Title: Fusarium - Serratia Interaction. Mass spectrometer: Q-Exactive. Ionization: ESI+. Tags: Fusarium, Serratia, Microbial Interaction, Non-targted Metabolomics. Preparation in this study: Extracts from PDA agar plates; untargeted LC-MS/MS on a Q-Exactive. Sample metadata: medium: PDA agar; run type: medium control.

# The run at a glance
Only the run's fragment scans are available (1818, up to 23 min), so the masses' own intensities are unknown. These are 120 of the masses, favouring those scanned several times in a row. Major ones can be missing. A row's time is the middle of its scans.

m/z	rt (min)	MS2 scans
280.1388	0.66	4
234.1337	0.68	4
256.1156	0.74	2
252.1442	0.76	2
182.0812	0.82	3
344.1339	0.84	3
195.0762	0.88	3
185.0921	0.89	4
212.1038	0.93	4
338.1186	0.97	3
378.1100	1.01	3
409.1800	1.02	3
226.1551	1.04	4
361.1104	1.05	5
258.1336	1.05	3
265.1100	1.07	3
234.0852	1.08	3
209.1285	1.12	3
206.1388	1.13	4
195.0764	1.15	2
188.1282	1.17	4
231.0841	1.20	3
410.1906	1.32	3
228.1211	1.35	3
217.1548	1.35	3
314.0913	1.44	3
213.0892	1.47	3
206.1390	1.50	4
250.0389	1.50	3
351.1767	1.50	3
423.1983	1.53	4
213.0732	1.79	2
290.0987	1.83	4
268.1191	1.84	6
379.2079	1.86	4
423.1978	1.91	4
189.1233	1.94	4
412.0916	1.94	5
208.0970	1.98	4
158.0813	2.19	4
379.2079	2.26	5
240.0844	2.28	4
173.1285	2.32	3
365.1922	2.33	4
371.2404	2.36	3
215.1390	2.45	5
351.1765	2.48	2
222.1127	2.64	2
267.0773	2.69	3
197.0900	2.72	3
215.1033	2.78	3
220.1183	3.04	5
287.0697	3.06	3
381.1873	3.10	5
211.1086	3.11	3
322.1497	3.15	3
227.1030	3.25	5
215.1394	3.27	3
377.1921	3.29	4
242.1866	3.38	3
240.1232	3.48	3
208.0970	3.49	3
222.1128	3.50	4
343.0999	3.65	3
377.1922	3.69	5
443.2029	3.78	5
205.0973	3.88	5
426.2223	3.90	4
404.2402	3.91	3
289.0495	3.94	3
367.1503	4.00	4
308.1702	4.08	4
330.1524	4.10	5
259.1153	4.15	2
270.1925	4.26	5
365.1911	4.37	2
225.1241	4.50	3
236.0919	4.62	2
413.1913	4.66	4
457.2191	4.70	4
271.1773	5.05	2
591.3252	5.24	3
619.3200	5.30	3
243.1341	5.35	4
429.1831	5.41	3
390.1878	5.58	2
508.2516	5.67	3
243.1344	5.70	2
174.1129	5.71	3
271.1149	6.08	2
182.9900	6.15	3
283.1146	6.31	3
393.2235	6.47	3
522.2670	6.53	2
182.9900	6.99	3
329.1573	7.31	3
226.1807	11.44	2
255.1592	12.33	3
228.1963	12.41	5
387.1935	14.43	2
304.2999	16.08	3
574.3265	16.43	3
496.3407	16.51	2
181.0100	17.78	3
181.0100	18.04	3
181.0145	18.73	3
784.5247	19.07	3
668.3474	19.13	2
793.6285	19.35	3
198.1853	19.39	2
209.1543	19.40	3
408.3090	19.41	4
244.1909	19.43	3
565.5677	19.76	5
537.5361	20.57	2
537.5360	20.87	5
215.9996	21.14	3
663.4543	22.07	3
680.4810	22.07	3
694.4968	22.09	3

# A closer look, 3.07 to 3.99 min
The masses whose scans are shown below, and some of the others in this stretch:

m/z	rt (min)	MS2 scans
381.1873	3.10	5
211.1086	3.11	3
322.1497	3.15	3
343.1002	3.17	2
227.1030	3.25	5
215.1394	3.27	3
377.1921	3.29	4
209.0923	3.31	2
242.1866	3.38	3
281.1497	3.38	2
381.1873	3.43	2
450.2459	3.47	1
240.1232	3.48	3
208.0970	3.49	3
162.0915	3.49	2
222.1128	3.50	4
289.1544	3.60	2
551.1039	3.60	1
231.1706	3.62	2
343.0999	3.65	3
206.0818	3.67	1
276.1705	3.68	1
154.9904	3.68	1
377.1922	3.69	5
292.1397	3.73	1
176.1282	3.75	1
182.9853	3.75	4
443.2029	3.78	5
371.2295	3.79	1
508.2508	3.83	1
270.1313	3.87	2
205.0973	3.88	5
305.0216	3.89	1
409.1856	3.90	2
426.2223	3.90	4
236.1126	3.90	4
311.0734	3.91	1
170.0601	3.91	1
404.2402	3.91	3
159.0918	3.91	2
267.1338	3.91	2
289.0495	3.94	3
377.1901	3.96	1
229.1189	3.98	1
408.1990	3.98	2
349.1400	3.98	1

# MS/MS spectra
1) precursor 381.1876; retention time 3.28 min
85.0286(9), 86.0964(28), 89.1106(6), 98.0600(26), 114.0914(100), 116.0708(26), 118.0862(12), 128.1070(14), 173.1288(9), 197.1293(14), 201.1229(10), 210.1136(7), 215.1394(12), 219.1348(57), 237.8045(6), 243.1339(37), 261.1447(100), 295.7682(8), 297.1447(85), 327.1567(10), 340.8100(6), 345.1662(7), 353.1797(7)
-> Likely formula C15H28N2O9 ([M+H]+, ion C15H29N2O9+).
Peak assignments: 85.0286 C4H5O2+; 86.0964 C5H12N+; 98.0600 C5H8NO+; 114.0914 C6H12NO+; 116.0708 C5H10NO2+; 118.0862 C5H12NO2+; 128.1070 C7H14NO+; 173.1288 C8H17N2O2+; 197.1293 C10H17N2O2+; 201.1229 C9H17N2O3+; 215.1394 C10H19N2O3+; 219.1348 C9H19N2O4+; 243.1339 C11H19N2O4+; 261.1447 C11H21N2O5+; 297.1447 C14H21N2O5+; 327.1567 C15H23N2O6+ (3 H2O lost); 345.1662 C15H25N2O7+ (2 H2O lost)

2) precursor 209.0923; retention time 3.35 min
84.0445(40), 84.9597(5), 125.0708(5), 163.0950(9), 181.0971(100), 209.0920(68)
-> Tentatively Cyclo(Pro-Glu), O=C(O)CCC1NC(=O)C2CCCN2C1=O or a related isomer (C10H14N2O4, [M+H-H2O]+). Class: Carboxylic acids and derivatives.
Peak assignments: 84.0445 C4H6NO+; 125.0708 C6H9N2O+ (C4H4O2 lost); 181.0971 C9H13N2O2+ (CO lost); 209.0920 C10H13N2O3+ precursor

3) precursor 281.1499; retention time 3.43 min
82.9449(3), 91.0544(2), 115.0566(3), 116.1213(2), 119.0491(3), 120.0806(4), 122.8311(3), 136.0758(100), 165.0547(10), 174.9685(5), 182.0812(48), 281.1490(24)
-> Likely formula C14H20N2O4 ([M+H]+, ion C14H21N2O4+). Class: Carboxylic acids and derivatives.
Chance of each structure for C14H20N2O4 [M+H]+: Val-Tyr, CC(C)C(N)C(=O)NC(Cc1ccc(O)cc1)C(=O)O (0.13); 2-(5-aminopentanoylamino)-3-(4-hydroxyphenyl)propanoic acid, NCCCCC(=O)NC(Cc1ccc(O)cc1)C(=O)O (0.09); Tyrosyl-Valine, CC(C)C(NC(=O)C(N)Cc1ccc(O)cc1)C(=O)O (0.06); not listed (0.72)
Peak assignments: 120.0806 C8H10N+; 136.0758 C8H10NO+; 165.0547 C9H9O3+; 182.0812 C9H12NO3+ (C5H9NO lost); 281.1490 C14H21N2O4+ precursor

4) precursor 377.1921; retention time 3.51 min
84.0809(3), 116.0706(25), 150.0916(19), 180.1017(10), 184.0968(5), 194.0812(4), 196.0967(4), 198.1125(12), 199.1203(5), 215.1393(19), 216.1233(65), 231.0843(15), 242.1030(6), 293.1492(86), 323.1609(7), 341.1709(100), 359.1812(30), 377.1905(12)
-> Likely formula C16H28N2O8 ([M+H]+, ion C16H29N2O8+). Class: Carboxylic acids and derivatives.
Chance of each structure for C16H28N2O8 [M+H]+: CC(C)C(NCC(=O)C(O)C(O)C(O)CO)C(=O)N1CCCC1C(=O)O (in silico) (0.09); CC(C)C(NCC1(O)OC(CO)C(O)C1O)C(=O)N1CCCC1C(=O)O (in silico) (0.05); not listed (0.86)
Peak assignments: 116.0706 C5H10NO2+; 150.0916 C9H12NO+; 180.1017 C10H14NO2+; 184.0968 C9H14NO3+; 194.0812 C10H12NO3+; 198.1125 C10H16NO3+; 215.1393 C10H19N2O3+; 216.1233 C10H18NO4+; 242.1030 C11H16NO5+; 293.1492 C15H21N2O4+; 323.1609 C16H23N2O5+ (3 H2O lost); 341.1709 C16H25N2O6+ (2 H2O lost); 359.1812 C16H27N2O7+ (H2O lost); 377.1905 C16H29N2O8+ precursor

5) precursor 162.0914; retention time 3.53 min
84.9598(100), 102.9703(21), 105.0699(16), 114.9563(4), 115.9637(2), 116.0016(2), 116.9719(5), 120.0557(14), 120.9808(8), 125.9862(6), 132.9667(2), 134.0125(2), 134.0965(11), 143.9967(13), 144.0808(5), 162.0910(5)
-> Composition C10H12NO+; not identified further. May be an in-source fragment. Much of the strong signal is not assigned to this ion.

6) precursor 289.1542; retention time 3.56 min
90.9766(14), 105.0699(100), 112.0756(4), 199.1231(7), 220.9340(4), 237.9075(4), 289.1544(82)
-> Ranked ion formulas (unconfirmed): C16H21N2O3+, score 0.72. Top candidate: [M+H]+ of C16H20N2O3. Assuming C16H21N2O3+: assigned ions: 199.1231 C13H15N2+, 105.0699 C8H9+.

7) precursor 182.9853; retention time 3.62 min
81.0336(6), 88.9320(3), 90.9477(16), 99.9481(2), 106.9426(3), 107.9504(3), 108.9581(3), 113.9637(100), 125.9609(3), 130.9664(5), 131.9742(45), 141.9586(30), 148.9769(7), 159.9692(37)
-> Likely inorganic or metal-containing ion.

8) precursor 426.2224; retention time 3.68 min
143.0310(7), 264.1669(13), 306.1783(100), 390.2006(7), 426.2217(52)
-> Likely formula C18H33N3O7 ([M+Na]+, ion C18H33N3NaO7+). Class: Carboxylic acids and derivatives. Another ion of the same compound would help confirm this.
Peak assignments: 143.0310 C4H8NaO4+; 306.1783 C14H25N3NaO3+; 426.2217 C18H33N3NaO7+ precursor

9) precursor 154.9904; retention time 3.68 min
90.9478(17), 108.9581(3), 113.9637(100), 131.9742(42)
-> Likely inorganic or metal-containing ion.

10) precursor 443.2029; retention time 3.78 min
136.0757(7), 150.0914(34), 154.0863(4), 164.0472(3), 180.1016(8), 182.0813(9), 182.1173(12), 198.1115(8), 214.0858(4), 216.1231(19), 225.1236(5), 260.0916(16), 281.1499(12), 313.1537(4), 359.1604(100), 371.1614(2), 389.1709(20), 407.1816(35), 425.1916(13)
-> Likely formula C20H30N2O9 ([M+H]+, ion C20H31N2O9+).
Chance of each structure for C20H30N2O9 [M+H]+: CC(C)C(NCC1(O)OCC(O)C(O)C1O)C(=O)NC(Cc1ccc(O)cc1)C(=O)O (0.10); CC(C)C(NCC(=O)C(O)C(O)C(O)CO)C(=O)NC(Cc1ccc(O)cc1)C(=O)O (in silico) (0.06); not listed (0.84)
Peak assignments: 136.0757 C8H10NO+; 150.0914 C9H12NO+; 180.1016 C10H14NO2+; 182.0813 C9H12NO3+; 182.1173 C10H16NO2+; 216.1231 C10H18NO4+; 225.1236 C11H17N2O3+; 281.1499 C14H21N2O4+; 313.1537 C18H21N2O3+; 359.1604 C19H23N2O5+; 389.1709 C20H25N2O6+ (3 H2O lost); 407.1816 C20H27N2O7+ (2 H2O lost); 425.1916 C20H29N2O8+ (H2O lost)

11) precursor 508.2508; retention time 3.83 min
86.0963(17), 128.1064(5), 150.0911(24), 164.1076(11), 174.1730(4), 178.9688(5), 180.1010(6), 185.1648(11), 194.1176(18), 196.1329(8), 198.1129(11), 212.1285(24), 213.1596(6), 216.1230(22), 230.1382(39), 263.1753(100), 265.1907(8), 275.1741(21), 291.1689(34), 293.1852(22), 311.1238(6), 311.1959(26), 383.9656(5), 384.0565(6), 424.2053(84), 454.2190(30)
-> Likely formula C21H37N3O11 ([M+H]+, ion C21H38N3O11+).
Peak assignments: 86.0963 C5H12N+; 128.1064 C7H14NO+; 150.0911 C9H12NO+; 164.1076 C10H14NO+; 180.1010 C10H14NO2+; 185.1648 C10H21N2O+; 194.1176 C11H16NO2+; 196.1329 C11H18NO2+; 198.1129 C10H16NO3+; 212.1285 C11H18NO3+; 213.1596 C11H21N2O2+; 216.1230 C10H18NO4+; 230.1382 C11H20NO4+; 263.1753 C15H23N2O2+; 265.1907 C15H25N2O2+; 275.1741 C16H23N2O2+; 293.1852 C16H25N2O3+; 311.1959 C16H27N2O4+; 454.2190 C21H32N3O8+ (3 H2O lost)

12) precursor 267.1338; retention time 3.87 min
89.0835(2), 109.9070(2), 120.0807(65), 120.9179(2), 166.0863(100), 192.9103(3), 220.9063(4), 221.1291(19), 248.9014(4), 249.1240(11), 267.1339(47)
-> Likely H-Thr-Phe-OH, CC(O)C(N)C(=O)NC(Cc1ccccc1)C(=O)O or a close isomer (C13H18N2O4, [M+H]+). Class: Carboxylic acids and derivatives.
Peak assignments: 120.0807 C8H10N+; 166.0863 C9H12NO2+; 221.1291 C12H17N2O2+ (CH2O2 lost); 249.1240 C13H17N2O3+ (H2O lost); 267.1339 C13H19N2O4+ precursor

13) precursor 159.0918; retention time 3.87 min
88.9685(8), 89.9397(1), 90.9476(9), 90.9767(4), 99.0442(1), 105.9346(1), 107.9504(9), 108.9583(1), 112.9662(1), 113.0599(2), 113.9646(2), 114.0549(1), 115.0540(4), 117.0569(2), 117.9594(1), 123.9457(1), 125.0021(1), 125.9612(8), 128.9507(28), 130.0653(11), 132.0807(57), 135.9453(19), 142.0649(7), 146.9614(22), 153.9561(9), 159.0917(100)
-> Composition C10H11N2+; not identified further.

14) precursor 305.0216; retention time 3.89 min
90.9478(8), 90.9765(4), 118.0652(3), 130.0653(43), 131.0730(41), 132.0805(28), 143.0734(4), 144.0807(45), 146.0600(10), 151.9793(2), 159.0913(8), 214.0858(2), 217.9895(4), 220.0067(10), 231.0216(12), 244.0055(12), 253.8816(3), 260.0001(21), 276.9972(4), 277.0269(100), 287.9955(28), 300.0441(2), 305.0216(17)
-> Mass differences fit NH3 to 287.9955, CO to 277.0269, CH3NO to 260.0001, C2H2O3 to 231.0216. By mass alone: 130.0653 C9H8N+. Possible markers: 130.0653 (indole methylene).

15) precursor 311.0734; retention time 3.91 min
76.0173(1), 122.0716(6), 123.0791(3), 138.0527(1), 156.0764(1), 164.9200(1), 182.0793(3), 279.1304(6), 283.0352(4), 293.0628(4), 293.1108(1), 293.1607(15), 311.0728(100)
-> Ion formula probably C12H16NaO8+. Another ion of the same compound would help confirm this.

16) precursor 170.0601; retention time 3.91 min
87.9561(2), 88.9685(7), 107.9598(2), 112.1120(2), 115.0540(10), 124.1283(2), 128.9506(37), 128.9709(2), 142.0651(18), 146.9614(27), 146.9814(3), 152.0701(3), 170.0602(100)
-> Tentatively Indoleacrylic acid, O=C(O)C=Cc1c[nH]c2ccccc12 (C11H9NO2, [M+H-H2O]+).

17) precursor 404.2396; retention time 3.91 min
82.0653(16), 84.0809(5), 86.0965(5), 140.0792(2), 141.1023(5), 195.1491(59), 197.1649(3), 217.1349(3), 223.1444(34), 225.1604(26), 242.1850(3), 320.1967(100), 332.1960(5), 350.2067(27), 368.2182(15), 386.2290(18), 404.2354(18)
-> This mass peaks at the same time as that of scan 8, and together they fit one molecule, C18H33N3O7, as [M+Na]+ there and [M+H]+ here. The ion is then C18H34N3O7+.
Peak assignments: 82.0653 C5H8N+; 84.0809 C5H10N+; 86.0965 C5H12N+; 141.1023 C7H13N2O+; 195.1491 C11H19N2O+; 223.1444 C12H19N2O2+; 225.1604 C12H21N2O2+; 320.1967 C17H26N3O3+; 332.1960 C18H26N3O3+; 350.2067 C18H28N3O4+ (3 H2O lost); 368.2182 C18H30N3O5+ (2 H2O lost); 386.2290 C18H32N3O6+ (H2O lost); 404.2354 C18H34N3O7+ precursor

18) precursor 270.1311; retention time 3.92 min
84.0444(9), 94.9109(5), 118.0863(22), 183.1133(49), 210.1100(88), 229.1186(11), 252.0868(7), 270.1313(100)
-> Likely formula C11H21NO5 ([M+Na]+, ion C11H21NNaO5+). Another ion of the same compound would help confirm this.
Peak assignments: 84.0444 C4H6NO+; 118.0863 C5H12NO2+; 210.1100 C9H17NNaO3+ (C2H4O2 lost); 270.1313 C11H21NNaO5+ precursor

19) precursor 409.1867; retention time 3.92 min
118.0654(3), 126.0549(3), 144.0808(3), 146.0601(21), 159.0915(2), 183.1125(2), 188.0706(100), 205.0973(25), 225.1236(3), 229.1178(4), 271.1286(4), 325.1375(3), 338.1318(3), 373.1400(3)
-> Composition C22H25N4O4+; not identified further.
Peak assignments: 146.0601 C9H8NO+; 188.0706 C11H10NO2+; 205.0973 C11H13N2O2+

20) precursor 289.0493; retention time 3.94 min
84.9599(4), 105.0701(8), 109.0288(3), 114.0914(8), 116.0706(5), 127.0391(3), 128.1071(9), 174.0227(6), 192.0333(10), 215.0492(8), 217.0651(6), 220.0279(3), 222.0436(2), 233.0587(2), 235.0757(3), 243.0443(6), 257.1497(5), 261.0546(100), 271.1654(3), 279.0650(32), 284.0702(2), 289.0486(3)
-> Mass differences fit CO to 261.0546. By mass alone: 116.0706 C5H10NO2+, 114.0914 C6H12NO+, 105.0701 C8H9+.

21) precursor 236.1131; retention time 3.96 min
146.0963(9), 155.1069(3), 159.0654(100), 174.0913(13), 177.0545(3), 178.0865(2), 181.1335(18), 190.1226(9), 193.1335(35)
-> Likely triacetin, CC(=O)OCC(COC(C)=O)OC(C)=O (C9H14O6, [M+NH4]+).
Chance of each structure for C9H14O6 [M+NH4]+: triacetin, CC(=O)OCC(COC(C)=O)OC(C)=O (0.87); 1,1-diacetyloxypropan-2-yl acetate, CC(=O)OC(C)C(OC(C)=O)OC(C)=O (0.04); not listed (0.09)
Peak assignments: 159.0654 C7H11O4+ (C2H7NO2 lost)

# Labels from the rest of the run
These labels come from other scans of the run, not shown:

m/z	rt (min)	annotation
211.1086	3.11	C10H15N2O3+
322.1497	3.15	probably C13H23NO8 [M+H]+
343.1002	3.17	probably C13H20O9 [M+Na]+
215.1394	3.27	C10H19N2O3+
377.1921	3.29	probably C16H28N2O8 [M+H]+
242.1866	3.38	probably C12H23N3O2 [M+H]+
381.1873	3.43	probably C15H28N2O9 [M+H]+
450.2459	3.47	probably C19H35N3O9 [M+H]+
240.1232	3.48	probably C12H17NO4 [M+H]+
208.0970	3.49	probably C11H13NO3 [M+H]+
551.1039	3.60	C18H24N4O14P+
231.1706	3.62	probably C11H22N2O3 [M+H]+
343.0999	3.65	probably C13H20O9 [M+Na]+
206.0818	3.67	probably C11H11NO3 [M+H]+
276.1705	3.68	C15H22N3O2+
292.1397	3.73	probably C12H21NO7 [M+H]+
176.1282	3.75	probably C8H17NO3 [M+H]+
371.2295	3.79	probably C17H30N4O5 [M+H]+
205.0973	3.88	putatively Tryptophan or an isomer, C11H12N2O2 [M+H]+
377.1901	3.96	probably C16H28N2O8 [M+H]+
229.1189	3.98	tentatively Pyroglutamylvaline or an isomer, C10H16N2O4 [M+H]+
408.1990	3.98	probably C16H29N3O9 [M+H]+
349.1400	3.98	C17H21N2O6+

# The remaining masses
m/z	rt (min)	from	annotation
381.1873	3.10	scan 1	probably C15H28N2O9 [M+H]+
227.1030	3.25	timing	probably [M+H]+ of the molecule that gives 209.0923 (tentatively Cyclo(Pro-Glu) or an isomer)
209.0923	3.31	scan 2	tentatively Cyclo(Pro-Glu) or an isomer, C10H14N2O4 [M+H-H2O]+
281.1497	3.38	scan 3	probably C14H20N2O4 [M+H]+
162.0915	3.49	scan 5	probably C10H12NO+ (the spectrum may be mixed)
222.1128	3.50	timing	probably [M+H-H2O]+ of the molecule that gives 240.1232 (C12H17NO4)
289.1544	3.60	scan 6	unknown
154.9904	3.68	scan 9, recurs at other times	probably an inorganic or metal-containing ion (perhaps background, or a peak's tail)
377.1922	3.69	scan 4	probably C16H28N2O8 [M+H]+
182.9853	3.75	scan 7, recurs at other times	probably an inorganic or metal-containing ion (perhaps background, or a peak's tail)
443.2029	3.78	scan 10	probably C20H30N2O9 [M+H]+
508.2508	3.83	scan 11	probably C21H37N3O11 [M+H]+
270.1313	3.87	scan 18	probably C11H21NO5 [M+Na]+
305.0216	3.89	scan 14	unknown
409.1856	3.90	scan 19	C22H25N4O4+
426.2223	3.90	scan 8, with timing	probably [M+Na]+ of the molecule that gives 404.2402 (C18H33N3O7)
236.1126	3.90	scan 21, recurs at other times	likely triacetin, C9H14O6 [M+NH4]+ (perhaps background, or a peak's tail)
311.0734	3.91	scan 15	tentatively C12H16NaO8+
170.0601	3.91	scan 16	tentatively Indoleacrylic acid, C11H9NO2 [M+H-H2O]+
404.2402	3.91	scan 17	probably C18H33N3O7 [M+H]+
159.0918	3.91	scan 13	probably C10H11N2+
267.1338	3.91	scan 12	likely H-Thr-Phe-OH or an isomer, C13H18N2O4 [M+H]+
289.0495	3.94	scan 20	unknown

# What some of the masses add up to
- At 3.31 min, 2 masses probably come from one molecule, tentatively Cyclo(Pro-Glu) or an isomer (C10H14N2O4): 209.0923 [M+H-H2O]+ and 227.1030 [M+H]+.
- At 3.48 min, 2 masses probably come from one molecule, C12H17NO4: 240.1232 [M+H]+ and 222.1128 [M+H-H2O]+.
- At 3.91 min, 2 masses probably come from one molecule, C18H33N3O7: 404.2402 [M+H]+ and 426.2223 [M+Na]+.